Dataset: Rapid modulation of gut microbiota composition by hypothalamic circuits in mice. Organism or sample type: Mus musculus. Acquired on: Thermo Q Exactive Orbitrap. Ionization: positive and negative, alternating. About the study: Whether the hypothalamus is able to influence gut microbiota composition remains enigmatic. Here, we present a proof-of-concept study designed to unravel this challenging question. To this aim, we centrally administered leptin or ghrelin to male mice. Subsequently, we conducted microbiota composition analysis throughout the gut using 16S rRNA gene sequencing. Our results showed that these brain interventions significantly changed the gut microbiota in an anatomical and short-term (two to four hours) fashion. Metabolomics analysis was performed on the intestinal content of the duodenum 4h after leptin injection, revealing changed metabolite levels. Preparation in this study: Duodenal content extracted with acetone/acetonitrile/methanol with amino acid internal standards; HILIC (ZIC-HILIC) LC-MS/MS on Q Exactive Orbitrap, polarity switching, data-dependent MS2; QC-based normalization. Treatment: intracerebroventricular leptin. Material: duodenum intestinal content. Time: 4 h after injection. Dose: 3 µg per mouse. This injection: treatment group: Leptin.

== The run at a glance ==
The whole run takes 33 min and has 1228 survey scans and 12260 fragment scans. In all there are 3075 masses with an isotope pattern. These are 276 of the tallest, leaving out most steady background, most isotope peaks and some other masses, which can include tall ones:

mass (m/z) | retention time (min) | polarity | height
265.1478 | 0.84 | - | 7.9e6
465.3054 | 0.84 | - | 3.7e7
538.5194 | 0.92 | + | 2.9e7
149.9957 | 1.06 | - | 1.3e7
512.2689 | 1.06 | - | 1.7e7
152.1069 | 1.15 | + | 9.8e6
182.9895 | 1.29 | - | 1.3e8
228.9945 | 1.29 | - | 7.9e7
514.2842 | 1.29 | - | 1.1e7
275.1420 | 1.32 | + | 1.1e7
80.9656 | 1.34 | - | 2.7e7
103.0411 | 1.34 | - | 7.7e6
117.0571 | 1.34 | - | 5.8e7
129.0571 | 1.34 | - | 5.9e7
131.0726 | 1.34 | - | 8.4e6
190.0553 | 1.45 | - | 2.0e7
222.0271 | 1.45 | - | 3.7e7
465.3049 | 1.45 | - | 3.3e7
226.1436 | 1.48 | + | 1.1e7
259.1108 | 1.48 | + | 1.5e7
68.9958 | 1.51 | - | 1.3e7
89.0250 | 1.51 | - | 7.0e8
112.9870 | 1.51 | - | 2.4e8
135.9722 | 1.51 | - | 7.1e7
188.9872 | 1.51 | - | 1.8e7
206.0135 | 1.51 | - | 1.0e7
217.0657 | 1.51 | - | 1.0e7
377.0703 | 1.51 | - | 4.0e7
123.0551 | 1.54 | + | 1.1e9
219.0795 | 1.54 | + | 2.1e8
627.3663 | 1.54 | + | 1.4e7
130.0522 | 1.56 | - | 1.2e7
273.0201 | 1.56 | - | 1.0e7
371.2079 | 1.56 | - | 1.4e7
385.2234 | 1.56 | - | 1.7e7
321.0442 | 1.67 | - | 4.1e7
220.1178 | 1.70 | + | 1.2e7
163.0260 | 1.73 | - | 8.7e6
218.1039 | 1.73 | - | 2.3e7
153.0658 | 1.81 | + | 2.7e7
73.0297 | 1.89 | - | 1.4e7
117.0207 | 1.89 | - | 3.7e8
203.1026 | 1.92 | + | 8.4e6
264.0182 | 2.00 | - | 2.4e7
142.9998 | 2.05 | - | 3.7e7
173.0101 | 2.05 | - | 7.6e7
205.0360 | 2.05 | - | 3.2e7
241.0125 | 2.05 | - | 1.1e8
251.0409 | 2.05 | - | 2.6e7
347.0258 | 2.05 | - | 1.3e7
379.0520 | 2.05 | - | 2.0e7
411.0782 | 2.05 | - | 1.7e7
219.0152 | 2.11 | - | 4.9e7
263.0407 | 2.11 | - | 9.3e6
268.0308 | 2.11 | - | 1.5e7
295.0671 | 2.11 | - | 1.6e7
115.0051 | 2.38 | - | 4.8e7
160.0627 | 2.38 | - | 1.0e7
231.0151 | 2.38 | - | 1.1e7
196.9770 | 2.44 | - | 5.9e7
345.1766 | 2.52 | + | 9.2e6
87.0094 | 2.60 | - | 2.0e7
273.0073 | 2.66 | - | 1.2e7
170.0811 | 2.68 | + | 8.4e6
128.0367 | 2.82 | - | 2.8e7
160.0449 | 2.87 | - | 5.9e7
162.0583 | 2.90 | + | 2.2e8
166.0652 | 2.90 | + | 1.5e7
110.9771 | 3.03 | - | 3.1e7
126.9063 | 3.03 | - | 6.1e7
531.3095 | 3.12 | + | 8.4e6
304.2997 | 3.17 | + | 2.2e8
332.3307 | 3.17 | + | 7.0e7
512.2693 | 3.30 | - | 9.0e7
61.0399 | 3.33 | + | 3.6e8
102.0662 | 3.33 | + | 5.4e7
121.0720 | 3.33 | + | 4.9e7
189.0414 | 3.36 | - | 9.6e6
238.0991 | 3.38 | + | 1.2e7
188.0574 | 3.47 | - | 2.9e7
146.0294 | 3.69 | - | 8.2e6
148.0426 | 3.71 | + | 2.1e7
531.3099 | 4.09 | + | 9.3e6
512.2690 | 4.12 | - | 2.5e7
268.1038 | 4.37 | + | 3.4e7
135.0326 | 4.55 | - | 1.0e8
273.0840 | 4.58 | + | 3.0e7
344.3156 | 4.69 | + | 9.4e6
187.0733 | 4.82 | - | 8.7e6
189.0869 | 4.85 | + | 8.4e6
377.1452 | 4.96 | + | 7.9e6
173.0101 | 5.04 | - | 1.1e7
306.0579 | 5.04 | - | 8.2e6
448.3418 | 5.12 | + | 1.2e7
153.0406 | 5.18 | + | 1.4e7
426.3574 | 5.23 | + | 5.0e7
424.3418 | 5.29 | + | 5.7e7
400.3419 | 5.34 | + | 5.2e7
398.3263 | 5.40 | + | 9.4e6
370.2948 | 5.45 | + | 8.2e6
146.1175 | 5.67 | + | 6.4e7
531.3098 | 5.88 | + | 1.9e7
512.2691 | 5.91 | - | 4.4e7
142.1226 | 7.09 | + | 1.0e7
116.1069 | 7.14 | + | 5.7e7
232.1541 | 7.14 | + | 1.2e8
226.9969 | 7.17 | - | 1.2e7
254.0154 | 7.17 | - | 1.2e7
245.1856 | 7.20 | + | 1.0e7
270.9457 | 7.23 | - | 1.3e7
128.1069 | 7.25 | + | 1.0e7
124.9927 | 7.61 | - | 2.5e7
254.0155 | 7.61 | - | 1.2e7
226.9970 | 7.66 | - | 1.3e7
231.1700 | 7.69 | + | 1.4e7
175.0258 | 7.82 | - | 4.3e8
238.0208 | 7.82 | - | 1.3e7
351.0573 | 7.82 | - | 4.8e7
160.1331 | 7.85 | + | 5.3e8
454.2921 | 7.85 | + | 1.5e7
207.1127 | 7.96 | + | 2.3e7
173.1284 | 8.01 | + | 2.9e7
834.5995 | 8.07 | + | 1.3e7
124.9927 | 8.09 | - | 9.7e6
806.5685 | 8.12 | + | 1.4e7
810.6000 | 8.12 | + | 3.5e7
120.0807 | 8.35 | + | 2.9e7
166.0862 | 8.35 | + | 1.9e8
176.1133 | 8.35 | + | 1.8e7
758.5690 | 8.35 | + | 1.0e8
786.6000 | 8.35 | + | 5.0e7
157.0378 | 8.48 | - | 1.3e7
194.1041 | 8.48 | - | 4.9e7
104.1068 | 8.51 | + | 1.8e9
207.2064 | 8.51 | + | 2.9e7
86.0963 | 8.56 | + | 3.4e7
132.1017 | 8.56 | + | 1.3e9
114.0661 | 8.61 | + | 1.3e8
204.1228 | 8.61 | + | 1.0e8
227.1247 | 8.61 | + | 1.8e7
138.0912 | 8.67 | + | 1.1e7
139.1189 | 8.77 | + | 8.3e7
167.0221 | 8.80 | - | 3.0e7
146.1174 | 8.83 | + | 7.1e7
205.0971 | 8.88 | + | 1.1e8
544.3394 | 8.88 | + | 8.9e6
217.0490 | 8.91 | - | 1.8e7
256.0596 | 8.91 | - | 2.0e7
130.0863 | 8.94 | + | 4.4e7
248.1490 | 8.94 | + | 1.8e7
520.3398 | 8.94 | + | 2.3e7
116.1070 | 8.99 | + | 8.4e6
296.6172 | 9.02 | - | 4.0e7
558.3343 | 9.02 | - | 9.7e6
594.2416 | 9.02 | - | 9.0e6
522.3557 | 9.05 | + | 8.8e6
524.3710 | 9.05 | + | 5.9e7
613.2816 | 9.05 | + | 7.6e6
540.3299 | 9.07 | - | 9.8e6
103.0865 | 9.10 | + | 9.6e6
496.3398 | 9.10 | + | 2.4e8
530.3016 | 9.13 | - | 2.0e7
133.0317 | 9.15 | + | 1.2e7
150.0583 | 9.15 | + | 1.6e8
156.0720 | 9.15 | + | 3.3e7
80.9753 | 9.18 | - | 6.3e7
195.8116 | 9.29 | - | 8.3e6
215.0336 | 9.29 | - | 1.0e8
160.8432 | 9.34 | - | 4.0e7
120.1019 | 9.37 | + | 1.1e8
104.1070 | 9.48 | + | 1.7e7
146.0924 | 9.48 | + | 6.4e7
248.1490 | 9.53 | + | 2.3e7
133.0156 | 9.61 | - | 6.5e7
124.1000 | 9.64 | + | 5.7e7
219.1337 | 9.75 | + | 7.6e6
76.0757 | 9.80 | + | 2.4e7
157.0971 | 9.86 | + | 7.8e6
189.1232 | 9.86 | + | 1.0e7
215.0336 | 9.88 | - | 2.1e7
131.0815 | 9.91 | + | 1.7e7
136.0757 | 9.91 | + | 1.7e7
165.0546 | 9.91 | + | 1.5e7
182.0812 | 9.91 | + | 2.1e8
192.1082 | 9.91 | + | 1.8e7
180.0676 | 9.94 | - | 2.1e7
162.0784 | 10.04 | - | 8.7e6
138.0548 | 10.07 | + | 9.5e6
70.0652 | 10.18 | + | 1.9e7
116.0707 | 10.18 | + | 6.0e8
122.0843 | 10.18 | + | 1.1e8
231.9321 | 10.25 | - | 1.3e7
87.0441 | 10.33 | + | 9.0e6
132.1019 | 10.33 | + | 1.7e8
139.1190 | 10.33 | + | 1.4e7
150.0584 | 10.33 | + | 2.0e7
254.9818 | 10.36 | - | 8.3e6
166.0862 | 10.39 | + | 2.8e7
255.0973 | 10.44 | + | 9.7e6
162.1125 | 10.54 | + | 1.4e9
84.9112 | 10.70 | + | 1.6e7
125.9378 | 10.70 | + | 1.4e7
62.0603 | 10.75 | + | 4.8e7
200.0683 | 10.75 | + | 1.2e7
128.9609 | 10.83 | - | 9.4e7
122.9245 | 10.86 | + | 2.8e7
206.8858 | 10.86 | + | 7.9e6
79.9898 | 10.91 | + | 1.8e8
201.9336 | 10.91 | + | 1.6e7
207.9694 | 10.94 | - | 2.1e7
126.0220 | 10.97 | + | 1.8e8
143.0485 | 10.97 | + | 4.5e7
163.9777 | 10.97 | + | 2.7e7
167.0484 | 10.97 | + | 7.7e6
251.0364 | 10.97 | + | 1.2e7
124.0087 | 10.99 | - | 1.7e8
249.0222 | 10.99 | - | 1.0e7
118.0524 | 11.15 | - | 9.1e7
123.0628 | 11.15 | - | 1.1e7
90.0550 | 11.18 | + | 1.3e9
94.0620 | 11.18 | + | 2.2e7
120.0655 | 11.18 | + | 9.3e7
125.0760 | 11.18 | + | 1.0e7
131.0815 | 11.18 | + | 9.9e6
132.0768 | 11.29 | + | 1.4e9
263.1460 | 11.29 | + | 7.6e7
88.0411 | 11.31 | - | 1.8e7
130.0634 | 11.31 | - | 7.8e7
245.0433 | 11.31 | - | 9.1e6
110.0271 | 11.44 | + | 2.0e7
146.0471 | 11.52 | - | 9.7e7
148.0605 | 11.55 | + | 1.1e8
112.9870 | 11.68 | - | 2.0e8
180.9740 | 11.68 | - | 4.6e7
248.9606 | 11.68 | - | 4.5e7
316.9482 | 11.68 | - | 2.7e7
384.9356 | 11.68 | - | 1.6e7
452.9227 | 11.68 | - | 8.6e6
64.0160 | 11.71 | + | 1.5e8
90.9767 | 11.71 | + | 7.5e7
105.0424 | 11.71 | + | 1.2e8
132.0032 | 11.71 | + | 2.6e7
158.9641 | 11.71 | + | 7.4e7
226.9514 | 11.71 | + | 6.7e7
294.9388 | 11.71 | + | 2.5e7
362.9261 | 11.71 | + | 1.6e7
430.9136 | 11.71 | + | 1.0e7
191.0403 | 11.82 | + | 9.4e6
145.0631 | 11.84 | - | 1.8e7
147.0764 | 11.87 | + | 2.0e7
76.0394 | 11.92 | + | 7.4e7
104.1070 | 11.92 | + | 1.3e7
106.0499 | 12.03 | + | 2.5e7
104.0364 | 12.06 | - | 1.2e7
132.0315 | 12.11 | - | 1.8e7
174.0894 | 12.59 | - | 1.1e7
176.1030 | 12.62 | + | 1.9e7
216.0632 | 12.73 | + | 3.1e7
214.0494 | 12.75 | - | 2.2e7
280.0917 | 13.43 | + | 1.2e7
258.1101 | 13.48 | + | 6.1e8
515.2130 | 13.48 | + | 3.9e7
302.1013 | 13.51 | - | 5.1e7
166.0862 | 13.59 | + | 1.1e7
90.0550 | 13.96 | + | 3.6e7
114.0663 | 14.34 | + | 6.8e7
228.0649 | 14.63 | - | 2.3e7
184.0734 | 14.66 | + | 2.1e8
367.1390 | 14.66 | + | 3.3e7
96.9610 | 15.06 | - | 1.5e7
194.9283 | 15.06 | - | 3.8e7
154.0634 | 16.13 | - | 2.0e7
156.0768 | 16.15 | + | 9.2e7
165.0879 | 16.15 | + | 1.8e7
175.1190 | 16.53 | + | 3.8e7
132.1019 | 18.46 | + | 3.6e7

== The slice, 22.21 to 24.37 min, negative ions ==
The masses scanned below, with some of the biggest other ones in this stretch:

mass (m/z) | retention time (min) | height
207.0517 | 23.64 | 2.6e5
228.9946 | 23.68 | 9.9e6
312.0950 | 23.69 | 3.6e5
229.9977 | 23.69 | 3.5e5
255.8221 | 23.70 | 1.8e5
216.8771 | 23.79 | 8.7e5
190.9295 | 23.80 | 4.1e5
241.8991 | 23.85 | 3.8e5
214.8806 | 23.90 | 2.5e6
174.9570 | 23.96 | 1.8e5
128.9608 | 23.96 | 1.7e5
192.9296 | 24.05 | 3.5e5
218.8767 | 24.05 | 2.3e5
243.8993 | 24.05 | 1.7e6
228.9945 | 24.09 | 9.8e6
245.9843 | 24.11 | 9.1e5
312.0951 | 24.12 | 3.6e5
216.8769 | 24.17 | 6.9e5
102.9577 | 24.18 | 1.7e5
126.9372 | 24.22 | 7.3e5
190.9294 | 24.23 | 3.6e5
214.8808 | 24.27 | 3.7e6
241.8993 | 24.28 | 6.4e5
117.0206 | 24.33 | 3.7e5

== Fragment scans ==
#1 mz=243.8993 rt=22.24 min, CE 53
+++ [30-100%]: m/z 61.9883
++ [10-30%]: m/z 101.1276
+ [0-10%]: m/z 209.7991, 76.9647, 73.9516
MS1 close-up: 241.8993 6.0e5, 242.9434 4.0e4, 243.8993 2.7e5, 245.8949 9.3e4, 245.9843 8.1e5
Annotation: Reads as inorganic or metal-containing ion. This scan alone may not settle the call.

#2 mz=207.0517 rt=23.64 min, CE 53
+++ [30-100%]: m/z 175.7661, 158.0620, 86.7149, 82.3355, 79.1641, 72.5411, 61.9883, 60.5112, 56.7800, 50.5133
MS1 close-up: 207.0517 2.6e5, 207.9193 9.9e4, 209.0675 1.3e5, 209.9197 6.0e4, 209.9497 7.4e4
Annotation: Best ion formula, uncertain: C7H11O7-. This scan alone may not settle the call. Much of the strong signal is not assigned to this ion.

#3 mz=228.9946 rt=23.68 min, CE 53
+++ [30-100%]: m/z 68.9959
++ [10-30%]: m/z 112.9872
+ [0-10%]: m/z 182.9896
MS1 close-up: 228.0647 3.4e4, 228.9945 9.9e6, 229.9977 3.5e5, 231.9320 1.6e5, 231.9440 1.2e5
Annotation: Best ion formula, uncertain: C4H3F6O4-.
Peaks:
  m/z 68.9959 CF3-
  m/z 182.9896 C3HF6O2- loss of CH2O2

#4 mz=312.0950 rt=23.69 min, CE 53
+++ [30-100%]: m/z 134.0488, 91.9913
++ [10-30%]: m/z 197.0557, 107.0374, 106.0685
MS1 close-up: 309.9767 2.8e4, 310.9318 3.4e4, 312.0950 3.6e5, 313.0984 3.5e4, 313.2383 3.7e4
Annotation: Best ion formula, uncertain: C11H14N5O6-.
Peaks:
  m/z 134.0488 C7H6N2O-•
  m/z 197.0557 C6H7N5O3-•

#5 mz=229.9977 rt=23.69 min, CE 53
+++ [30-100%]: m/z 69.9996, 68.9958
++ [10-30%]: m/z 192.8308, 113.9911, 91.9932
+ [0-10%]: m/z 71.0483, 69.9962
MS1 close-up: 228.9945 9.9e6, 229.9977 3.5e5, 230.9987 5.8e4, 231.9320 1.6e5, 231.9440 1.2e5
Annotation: Best ion formula, uncertain: C4H3F6O4-. What was isolated is the M+1 isotope of that ion.

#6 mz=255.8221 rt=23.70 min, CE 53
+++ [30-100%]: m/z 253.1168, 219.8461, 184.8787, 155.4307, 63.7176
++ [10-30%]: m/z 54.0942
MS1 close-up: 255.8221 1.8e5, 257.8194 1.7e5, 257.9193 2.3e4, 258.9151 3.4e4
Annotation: Reads as inorganic or metal-containing ion. This scan alone may not settle the call.

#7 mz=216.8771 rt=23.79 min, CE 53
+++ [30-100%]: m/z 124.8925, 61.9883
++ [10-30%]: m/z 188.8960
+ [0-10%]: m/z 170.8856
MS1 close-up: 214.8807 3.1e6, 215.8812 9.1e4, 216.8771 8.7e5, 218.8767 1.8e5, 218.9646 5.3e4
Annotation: Reads as inorganic or metal-containing ion.

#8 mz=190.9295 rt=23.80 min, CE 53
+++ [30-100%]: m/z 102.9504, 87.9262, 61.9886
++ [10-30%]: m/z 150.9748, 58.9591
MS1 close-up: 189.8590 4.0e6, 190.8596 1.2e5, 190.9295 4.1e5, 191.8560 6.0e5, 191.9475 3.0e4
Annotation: Reads as inorganic or metal-containing ion.

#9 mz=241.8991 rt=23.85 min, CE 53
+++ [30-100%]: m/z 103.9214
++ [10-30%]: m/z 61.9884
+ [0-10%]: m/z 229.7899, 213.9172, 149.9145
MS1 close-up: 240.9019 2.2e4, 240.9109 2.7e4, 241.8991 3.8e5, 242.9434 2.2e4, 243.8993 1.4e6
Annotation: Reads as inorganic or metal-containing ion.

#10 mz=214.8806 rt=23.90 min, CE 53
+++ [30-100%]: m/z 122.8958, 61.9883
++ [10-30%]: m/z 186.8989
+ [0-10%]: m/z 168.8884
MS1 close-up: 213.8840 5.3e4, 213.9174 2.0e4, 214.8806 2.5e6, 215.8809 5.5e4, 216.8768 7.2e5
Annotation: Reads as inorganic or metal-containing ion.

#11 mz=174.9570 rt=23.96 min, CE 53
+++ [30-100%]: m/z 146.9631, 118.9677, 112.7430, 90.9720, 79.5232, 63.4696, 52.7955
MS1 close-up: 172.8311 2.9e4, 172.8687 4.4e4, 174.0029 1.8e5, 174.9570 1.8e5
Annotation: Probably not a sample metabolite as such: calcium adduct ion, CaC3H3O6-.

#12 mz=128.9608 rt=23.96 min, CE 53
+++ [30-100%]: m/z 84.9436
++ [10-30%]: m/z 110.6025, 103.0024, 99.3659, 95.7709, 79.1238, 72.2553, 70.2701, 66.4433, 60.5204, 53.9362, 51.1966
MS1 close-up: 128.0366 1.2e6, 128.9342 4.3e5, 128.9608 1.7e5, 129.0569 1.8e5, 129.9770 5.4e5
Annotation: Reads as inorganic or metal-containing ion. This scan alone may not settle the call. The spectrum may be mixed.

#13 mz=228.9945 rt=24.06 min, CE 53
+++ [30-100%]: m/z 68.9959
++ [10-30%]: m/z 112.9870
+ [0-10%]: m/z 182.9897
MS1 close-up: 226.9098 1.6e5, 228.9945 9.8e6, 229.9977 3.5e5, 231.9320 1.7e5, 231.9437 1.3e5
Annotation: Best ion formula, uncertain: C4H3F6O4-.
Peaks:
  m/z 68.9959 CF3-
  m/z 182.9897 C3HF6O2- loss of CH2O2

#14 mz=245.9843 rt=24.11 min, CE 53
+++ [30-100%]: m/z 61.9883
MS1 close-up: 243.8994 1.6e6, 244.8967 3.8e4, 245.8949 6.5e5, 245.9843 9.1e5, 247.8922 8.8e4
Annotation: Tentative formulas, best first: C4H9NO7PS- 0.65.

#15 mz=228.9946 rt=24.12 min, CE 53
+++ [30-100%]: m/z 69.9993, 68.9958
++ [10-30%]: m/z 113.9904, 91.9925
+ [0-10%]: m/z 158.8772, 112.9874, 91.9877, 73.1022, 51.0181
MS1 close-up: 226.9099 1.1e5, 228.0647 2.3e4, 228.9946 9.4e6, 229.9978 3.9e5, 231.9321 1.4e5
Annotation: Best ion formula, uncertain: C4H3F6O4-. This scan alone may not settle the call.
Peaks:
  m/z 68.9958 CF3-

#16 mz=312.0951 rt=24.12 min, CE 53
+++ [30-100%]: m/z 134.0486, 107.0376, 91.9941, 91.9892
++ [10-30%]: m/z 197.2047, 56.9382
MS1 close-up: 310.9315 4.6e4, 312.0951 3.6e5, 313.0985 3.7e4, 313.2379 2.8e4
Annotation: Tentatively Adenosine, Nc1ncnc2c1ncn2C1OC(CO)C(O)C1O (C10H13N5O4, [M+HCOO]-). This scan alone may not settle the call.
Structure candidates for C10H13N5O4 [M+HCOO]-, most likely first:
  0.53 Adenosine, Nc1ncnc2c1ncn2C1OC(CO)C(O)C1O
  0.05 4-(6-aminopurin-9-yl)-2-(hydroxymethyl)oxolane-3,4-diol, Nc1ncnc2c1ncn2C1(O)COC(CO)C1O
  0.04 Nc1ncnc2c1ncn2C(CO)OC(C=O)CO
  0.03 2-(hydroxymethyl)-5-(2-imino-1H-purin-9-yl)oxolane-3,4-diol, N=c1nc2c(c[nH]1)ncn2C1OC(CO)C(O)C1O
  0.35 other
Peaks:
  m/z 107.0376 C6H5NO-•
  m/z 134.0486 C7H6N2O-•

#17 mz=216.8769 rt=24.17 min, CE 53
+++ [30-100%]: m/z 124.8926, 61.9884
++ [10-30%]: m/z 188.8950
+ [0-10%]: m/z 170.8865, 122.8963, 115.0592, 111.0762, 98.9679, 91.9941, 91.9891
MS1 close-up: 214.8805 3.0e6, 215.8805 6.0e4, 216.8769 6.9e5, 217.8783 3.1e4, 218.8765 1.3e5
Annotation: Reads as inorganic or metal-containing ion.

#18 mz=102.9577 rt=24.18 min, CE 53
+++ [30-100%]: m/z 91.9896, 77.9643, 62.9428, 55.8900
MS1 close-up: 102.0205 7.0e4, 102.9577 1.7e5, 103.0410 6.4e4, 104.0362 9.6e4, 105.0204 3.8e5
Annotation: Reads as inorganic or metal-containing ion.

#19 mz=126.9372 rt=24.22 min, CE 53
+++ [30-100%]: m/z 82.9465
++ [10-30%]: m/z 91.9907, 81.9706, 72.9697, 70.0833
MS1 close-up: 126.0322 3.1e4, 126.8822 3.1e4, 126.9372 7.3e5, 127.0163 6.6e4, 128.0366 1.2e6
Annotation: Reads as inorganic or metal-containing ion.

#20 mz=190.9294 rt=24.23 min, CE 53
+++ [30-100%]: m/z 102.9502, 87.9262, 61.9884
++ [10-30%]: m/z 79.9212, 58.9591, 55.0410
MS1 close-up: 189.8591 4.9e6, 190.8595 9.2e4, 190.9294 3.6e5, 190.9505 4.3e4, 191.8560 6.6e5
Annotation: Reads as inorganic or metal-containing ion.

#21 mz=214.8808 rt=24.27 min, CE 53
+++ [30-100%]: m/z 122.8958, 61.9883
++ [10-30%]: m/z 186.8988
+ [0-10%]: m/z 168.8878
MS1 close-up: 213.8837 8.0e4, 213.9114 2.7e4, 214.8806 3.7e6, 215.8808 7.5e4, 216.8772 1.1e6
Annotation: Reads as inorganic or metal-containing ion.

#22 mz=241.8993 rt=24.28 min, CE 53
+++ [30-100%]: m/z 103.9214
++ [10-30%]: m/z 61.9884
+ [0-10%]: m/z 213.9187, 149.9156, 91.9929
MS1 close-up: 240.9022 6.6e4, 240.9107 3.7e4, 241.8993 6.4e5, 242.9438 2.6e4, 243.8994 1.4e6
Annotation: Reads as inorganic or metal-containing ion.

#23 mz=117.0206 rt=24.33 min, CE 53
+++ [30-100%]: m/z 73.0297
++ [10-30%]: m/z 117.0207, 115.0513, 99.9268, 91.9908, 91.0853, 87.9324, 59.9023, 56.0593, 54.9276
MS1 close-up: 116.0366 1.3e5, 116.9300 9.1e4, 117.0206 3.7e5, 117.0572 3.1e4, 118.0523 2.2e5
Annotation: Precursor loses CO2 to 73.0297. Fragments with one fitting formula: 73.0297 C3H5O2-.

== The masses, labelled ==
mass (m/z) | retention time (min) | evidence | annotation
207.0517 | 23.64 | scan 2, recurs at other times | tentatively C7H11O7- (the spectrum may be mixed) (perhaps background, or a peak's tail)
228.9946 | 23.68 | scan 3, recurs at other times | tentatively C4H3F6O4- (perhaps background, or a peak's tail)
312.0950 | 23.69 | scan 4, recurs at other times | tentatively C11H14N5O6- (perhaps background, or a peak's tail)
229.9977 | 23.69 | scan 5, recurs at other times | perhaps an isotope peak of C4H3F6O4- (perhaps background, or a peak's tail)
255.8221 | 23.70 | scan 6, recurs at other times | probably an inorganic or metal-containing ion (perhaps background, or a peak's tail)
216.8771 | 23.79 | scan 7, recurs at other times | probably an inorganic or metal-containing ion (perhaps background, or a peak's tail)
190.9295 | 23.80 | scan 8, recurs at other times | probably an inorganic or metal-containing ion (perhaps background, or a peak's tail)
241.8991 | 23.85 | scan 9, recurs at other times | probably an inorganic or metal-containing ion (perhaps background, or a peak's tail)
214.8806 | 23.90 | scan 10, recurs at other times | probably an inorganic or metal-containing ion (perhaps background, or a peak's tail)
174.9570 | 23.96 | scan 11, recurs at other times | probably a calcium adduct ion (perhaps background, or a peak's tail)
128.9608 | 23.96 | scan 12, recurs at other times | probably an inorganic or metal-containing ion (perhaps background, or a peak's tail)
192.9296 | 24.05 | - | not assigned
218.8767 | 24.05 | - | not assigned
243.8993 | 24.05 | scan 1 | probably an inorganic or metal-containing ion
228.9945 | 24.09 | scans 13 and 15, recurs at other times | tentatively C4H3F6O4- (perhaps background, or a peak's tail)
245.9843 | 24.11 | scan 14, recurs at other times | not assigned (perhaps background, or a peak's tail)
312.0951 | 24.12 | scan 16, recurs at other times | tentatively Adenosine, C10H13N5O4 [M+HCOO]- (perhaps background, or a peak's tail)
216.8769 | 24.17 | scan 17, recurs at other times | probably an inorganic or metal-containing ion (perhaps background, or a peak's tail)
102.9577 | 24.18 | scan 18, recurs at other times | probably an inorganic or metal-containing ion (perhaps background, or a peak's tail)
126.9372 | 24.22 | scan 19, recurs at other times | probably an inorganic or metal-containing ion (perhaps background, or a peak's tail)
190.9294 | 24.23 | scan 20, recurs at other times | probably an inorganic or metal-containing ion (perhaps background, or a peak's tail)
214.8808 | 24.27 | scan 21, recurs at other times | probably an inorganic or metal-containing ion (perhaps background, or a peak's tail)
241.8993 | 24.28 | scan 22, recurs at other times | probably an inorganic or metal-containing ion (perhaps background, or a peak's tail)
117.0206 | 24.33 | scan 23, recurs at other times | not assigned (perhaps background, or a peak's tail)